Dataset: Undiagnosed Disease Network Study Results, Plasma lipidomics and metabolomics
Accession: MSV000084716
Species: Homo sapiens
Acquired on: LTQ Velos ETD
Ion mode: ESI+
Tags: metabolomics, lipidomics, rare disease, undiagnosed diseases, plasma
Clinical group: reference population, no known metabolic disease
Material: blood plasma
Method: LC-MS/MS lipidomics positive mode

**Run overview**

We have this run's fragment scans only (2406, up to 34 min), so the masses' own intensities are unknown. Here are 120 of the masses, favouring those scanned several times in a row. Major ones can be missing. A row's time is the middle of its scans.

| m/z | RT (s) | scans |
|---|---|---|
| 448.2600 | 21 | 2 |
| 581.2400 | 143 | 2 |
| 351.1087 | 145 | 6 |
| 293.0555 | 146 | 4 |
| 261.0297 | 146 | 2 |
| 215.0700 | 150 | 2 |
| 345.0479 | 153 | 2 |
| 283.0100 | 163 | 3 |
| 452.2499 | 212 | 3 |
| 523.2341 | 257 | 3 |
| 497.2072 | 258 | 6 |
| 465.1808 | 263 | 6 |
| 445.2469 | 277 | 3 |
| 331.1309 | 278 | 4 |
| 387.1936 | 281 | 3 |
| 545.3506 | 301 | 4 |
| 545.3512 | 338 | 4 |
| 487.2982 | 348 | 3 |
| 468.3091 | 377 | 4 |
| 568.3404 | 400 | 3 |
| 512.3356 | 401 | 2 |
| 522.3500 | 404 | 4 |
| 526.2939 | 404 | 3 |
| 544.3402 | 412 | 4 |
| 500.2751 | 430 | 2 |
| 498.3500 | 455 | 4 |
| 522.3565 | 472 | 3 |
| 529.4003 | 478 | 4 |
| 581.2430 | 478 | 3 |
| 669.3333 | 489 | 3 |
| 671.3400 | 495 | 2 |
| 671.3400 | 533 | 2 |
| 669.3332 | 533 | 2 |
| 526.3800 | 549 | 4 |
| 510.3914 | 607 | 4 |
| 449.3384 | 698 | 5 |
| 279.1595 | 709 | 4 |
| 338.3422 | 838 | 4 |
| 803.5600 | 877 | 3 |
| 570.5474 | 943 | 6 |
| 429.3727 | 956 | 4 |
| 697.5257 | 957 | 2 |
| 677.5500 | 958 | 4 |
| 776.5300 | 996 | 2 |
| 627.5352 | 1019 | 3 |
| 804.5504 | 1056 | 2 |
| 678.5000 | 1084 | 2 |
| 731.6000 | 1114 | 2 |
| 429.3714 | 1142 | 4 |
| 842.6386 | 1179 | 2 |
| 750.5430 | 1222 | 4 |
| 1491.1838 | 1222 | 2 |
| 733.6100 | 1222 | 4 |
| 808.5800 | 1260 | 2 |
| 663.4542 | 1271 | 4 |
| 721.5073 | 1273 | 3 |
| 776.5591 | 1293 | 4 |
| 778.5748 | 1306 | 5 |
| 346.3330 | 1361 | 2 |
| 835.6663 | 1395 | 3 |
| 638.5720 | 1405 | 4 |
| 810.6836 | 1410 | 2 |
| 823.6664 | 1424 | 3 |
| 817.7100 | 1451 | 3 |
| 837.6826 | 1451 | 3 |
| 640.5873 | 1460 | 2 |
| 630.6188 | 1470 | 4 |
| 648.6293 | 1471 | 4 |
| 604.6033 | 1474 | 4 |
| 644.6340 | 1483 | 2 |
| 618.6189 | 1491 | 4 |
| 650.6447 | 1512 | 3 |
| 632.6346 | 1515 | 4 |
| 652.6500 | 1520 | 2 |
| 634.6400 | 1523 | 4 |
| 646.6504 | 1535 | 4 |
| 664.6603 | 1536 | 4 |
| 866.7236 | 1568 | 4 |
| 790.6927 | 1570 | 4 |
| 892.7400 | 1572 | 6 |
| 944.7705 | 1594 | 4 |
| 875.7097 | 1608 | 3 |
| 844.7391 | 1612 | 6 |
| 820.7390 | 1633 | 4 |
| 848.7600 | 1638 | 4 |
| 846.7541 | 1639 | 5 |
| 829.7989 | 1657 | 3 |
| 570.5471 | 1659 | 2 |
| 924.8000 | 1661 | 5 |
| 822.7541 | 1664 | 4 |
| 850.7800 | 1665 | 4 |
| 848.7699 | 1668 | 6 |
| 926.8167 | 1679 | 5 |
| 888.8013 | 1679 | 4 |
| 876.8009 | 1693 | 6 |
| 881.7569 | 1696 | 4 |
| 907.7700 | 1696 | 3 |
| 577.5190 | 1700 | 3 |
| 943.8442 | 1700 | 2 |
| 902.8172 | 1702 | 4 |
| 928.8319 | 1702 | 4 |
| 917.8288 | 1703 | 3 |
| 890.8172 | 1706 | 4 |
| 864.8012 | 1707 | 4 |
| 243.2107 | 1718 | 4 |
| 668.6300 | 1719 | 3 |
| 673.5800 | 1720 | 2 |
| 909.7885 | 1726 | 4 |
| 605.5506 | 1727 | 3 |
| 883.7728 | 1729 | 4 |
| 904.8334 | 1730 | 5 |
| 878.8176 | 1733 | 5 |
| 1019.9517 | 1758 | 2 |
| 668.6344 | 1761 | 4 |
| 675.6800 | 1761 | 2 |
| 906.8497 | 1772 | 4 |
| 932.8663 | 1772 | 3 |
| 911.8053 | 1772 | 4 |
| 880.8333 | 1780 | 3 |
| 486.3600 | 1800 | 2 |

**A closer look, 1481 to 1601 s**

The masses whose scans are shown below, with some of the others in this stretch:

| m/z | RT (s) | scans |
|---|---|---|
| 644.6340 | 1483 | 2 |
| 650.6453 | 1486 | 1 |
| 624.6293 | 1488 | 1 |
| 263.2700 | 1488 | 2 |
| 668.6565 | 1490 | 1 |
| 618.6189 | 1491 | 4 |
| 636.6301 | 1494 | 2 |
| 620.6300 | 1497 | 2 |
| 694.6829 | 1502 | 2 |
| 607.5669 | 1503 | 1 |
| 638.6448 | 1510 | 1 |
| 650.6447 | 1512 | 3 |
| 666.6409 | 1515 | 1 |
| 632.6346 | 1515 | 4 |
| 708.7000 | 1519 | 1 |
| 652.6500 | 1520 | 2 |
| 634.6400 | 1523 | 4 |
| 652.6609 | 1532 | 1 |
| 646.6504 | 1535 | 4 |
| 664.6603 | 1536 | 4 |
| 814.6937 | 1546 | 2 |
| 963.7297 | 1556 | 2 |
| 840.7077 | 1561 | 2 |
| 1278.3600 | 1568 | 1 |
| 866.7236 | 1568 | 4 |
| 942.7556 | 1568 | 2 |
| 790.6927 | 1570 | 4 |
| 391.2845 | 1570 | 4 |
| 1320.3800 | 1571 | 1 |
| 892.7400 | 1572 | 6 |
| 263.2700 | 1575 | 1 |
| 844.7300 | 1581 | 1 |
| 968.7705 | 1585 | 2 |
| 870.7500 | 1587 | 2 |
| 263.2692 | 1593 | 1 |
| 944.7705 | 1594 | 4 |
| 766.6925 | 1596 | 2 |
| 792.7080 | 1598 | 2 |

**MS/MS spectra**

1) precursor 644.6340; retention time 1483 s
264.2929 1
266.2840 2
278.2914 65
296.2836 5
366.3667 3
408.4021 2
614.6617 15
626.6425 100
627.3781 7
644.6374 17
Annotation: The ion is C43H82NO2+. This scan alone may not settle the call. Some main peaks are unassigned, so the spectrum may be mixed.

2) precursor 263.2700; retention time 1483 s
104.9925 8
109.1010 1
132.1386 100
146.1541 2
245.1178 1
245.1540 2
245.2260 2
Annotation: Best ion formula, uncertain: C14H35N2O2+.
Assigned peaks:
- m/z 132.1386 C7H18NO+

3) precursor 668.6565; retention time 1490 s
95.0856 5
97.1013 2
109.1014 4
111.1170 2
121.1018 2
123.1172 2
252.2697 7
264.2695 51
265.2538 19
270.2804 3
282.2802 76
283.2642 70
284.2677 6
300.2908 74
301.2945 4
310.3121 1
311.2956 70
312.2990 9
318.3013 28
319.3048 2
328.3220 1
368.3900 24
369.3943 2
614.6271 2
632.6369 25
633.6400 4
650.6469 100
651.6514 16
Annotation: Probably Cer 42:0;O3, C42H85NO4, as [M+H]+.
Assigned peaks:
- m/z 95.0856 C7H11+
- m/z 252.2697 C17H34N+
- m/z 264.2695 C18H34N+
- m/z 265.2538 C18H33O+
- m/z 282.2802 C18H36NO+
- m/z 283.2642 C18H35O2+
- m/z 300.2908 C18H38NO2+
- m/z 311.2956 C20H39O2+
- m/z 318.3013 C18H40NO3+
- m/z 368.3900 C24H50NO+
- m/z 632.6369 C42H82NO2+
- m/z 650.6469 C42H84NO3+

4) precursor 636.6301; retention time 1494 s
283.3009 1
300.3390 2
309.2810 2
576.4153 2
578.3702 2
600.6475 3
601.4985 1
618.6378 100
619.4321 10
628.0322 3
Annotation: The ion is C41H82NO3+. This scan alone may not settle the call. Some main peaks are unassigned, so the spectrum may be mixed.

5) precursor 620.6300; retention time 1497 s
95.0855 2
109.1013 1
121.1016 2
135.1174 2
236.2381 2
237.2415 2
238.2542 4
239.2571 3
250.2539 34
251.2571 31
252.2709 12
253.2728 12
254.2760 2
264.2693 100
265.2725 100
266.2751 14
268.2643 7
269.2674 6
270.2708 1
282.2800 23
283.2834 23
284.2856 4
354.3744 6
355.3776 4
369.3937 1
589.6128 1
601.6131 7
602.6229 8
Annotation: Likely inorganic or metal-containing ion. This scan alone may not settle the call.

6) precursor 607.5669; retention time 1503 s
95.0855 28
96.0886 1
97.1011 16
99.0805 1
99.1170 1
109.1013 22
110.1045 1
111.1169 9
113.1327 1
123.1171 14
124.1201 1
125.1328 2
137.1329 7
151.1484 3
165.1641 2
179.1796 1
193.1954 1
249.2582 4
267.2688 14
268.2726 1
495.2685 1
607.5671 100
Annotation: The ion is C39H75O4+. Class: Glycerolipids.
Assigned peaks:
- m/z 95.0855 C7H11+
- m/z 97.1011 C7H13+
- m/z 109.1013 C8H13+
- m/z 111.1169 C8H15+
- m/z 123.1171 C9H15+
- m/z 125.1328 C9H17+
- m/z 137.1329 C10H17+
- m/z 151.1484 C11H19+
- m/z 165.1641 C12H21+
- m/z 179.1796 C13H23+
- m/z 249.2582 C18H33+
- m/z 267.2688 C18H35O+
- m/z 607.5671 C39H75O4+ (precursor)

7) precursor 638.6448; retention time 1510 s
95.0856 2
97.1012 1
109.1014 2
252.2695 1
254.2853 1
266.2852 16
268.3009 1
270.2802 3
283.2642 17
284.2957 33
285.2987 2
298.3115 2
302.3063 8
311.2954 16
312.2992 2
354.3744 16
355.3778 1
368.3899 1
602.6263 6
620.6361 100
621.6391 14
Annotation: Probably Cer 41:0;O2, C41H83NO3, as [M+H]+.
Assigned peaks:
- m/z 266.2852 C18H36N+
- m/z 283.2642 C18H35O2+
- m/z 284.2957 C18H38NO+
- m/z 302.3063 C18H40NO2+
- m/z 311.2954 C20H39O2+
- m/z 354.3744 C23H48NO+
- m/z 602.6263 C41H80NO+
- m/z 620.6361 C41H82NO2+

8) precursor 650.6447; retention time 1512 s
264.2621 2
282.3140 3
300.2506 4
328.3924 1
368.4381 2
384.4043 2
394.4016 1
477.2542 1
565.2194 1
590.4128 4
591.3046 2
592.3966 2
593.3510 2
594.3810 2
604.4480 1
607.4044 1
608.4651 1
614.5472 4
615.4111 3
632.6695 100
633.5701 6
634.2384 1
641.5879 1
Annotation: Best ion formula, uncertain: C42H84NO3+. Another ion of the same compound would help confirm this.

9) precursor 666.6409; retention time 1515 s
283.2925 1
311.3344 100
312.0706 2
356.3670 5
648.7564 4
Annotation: Best ion formula, uncertain: C42H84NO4+. Some main peaks are unassigned, so the spectrum may be mixed.

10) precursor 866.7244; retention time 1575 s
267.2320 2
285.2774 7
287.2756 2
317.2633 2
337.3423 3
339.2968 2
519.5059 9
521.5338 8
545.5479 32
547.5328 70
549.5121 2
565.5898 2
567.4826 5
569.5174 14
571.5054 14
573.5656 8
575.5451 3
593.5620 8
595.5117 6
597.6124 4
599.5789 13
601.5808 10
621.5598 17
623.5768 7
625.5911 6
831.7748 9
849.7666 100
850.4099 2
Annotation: Best ion formula, uncertain: C55H96NO6+.

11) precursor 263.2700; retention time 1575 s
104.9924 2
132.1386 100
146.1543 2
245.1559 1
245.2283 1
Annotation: Best ion formula, uncertain: C14H35N2O2+.
Assigned peaks:
- m/z 132.1386 C7H18NO+

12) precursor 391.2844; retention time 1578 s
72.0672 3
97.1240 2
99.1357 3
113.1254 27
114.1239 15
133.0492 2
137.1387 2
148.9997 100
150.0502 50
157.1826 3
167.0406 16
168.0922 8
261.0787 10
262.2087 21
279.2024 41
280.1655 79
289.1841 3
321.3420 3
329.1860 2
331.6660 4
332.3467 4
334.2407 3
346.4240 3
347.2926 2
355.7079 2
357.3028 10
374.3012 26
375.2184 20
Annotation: Best ion formula, uncertain: C24H39O4+. This scan alone may not settle the call. Some main peaks are unassigned, so the spectrum may be mixed.

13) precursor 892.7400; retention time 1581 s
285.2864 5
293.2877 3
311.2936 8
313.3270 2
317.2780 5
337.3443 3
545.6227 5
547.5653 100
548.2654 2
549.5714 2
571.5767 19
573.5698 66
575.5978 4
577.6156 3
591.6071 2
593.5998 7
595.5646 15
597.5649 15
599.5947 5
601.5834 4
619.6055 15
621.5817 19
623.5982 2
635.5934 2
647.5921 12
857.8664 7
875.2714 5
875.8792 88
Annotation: Best ion formula, uncertain: C57H98NO6+.

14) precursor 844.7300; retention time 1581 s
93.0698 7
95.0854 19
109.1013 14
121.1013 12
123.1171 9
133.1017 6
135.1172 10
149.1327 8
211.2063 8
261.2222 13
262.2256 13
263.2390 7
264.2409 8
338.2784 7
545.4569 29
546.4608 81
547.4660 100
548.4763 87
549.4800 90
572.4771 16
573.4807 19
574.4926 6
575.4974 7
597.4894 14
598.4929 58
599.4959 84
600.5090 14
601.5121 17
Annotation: The ion is C53H96NO6+. What was isolated is the M+2 isotope of that ion.

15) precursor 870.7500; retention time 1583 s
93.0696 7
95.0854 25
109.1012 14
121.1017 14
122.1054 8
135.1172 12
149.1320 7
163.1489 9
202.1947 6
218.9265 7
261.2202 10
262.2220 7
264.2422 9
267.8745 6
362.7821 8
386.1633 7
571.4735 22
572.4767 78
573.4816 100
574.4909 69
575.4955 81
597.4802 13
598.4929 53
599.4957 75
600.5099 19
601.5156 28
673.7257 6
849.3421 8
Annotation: Best ion formula, uncertain: C55H100NO6+. This scan alone may not settle the call.

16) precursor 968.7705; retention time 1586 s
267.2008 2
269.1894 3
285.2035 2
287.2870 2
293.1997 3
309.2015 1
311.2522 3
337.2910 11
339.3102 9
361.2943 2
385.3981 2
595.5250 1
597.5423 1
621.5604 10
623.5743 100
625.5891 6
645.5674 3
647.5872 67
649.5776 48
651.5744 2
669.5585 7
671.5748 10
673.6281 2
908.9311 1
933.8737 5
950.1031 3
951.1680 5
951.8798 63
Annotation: The ion is C63H102NO6+. Class: Glycerolipids. This scan alone may not settle the call.
Assigned peaks:
- m/z 337.2910 C25H37+
- m/z 621.5604 C43H73O2+
- m/z 623.5743 C43H75O2+
- m/z 647.5872 C41H77NO4+•
- m/z 649.5776 C41H77O5+
- m/z 669.5585 C47H73O2+
- m/z 671.5748 C47H75O2+

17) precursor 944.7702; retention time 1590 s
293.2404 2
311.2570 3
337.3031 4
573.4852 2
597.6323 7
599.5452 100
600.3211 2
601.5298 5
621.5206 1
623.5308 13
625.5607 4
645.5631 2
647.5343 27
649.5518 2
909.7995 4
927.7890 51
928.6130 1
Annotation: Best ion formula, uncertain: C61H102NO6+.
Assigned peaks:
- m/z 597.6323 C43H81+
- m/z 599.5452 C43H69N+•
- m/z 623.5308 C41H69NO3+•

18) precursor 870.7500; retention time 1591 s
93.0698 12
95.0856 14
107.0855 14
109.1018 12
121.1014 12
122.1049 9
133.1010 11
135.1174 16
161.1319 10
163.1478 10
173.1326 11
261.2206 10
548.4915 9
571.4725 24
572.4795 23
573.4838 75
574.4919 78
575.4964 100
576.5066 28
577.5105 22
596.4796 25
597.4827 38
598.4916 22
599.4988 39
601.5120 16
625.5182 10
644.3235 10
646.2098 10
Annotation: The ion is C55H100NO6+. This scan alone may not settle the call.

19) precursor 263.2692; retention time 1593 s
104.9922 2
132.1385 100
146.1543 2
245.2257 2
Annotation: Best ion formula, uncertain: C14H35N2O2+.
Assigned peaks:
- m/z 132.1385 C7H18NO+

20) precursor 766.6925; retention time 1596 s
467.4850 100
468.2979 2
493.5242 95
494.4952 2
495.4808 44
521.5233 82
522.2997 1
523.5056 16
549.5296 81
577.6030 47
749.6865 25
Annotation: Best ion formula, uncertain: C47H92NO6+.

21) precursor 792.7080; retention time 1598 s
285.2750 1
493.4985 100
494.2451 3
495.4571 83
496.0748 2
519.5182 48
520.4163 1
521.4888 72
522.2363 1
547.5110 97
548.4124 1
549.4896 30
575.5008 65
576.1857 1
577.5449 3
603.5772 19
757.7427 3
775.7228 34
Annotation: Best ion formula, uncertain: C49H94NO6+.

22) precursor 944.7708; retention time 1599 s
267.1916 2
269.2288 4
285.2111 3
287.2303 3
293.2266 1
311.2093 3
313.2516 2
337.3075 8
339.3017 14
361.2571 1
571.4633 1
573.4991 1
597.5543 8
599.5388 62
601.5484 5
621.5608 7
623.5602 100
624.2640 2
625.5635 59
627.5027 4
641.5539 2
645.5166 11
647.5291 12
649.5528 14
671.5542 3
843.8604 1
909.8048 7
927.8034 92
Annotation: Best ion formula, uncertain: C61H102NO6+.
Assigned peaks:
- m/z 599.5388 C40H71O3+
- m/z 621.5608 C43H73O2+
- m/z 623.5602 C39H75O5+
- m/z 647.5291 C43H69NO3+•

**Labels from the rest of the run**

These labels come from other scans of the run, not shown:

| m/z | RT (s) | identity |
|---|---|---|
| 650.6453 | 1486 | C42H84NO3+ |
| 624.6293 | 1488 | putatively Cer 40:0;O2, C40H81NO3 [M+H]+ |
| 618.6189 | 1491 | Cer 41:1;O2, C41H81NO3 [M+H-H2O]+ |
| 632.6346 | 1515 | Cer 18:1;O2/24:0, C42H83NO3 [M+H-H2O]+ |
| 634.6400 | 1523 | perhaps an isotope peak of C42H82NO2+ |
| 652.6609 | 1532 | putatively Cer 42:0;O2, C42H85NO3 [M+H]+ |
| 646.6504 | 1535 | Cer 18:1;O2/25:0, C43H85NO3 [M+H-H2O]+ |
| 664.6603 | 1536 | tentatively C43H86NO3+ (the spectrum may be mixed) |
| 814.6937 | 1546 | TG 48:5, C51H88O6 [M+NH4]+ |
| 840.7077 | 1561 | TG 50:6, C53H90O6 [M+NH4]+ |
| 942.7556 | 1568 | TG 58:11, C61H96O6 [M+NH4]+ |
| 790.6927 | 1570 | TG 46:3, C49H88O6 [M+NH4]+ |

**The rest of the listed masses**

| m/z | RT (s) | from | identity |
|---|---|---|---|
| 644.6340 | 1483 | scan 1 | probably C43H82NO2+ (the spectrum may be mixed) |
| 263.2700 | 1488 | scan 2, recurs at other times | tentatively C14H35N2O2+ (perhaps background, or a peak's tail) |
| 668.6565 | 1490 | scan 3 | likely Cer 42:0;O3, C42H85NO4 [M+H]+ |
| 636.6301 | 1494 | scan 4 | probably C41H82NO3+ (the spectrum may be mixed) |
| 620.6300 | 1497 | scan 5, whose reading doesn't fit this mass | unassigned |
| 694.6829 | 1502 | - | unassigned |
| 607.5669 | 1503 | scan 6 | C39H75O4+ |
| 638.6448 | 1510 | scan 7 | likely Cer 41:0;O2, C41H83NO3 [M+H]+ |
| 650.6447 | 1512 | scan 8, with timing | probably [M+H]+ of the molecule that gives 632.6346 (Cer 18:1;O2/24:0) |
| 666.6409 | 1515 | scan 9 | tentatively C42H84NO4+ (the spectrum may be mixed) |
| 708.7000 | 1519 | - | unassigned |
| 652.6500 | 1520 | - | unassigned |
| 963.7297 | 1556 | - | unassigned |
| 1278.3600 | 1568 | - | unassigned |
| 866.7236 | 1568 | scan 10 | tentatively C55H96NO6+ |
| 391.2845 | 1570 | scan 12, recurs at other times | tentatively C24H39O4+ (the spectrum may be mixed) (perhaps background, or a peak's tail) |
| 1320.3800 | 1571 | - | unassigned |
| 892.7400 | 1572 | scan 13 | tentatively C57H98NO6+ |
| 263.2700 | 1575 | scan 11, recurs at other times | tentatively C14H35N2O2+ (perhaps background, or a peak's tail) |
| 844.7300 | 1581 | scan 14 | perhaps an isotope peak of C53H96NO6+ |
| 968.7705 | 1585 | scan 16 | probably C63H102NO6+ |
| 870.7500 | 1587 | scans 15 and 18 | tentatively C55H100NO6+ |
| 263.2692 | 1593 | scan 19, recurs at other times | tentatively C14H35N2O2+ (perhaps background, or a peak's tail) |
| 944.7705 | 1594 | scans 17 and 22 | tentatively C61H102NO6+ |
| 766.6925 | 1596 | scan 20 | tentatively C47H92NO6+ |
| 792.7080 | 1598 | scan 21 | tentatively C49H94NO6+ |

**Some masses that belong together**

- At 1515 s, 2 masses probably come from one molecule, Cer 18:1;O2/24:0 (C42H83NO3): 632.6346 [M+H-H2O]+ and 650.6447 [M+H]+.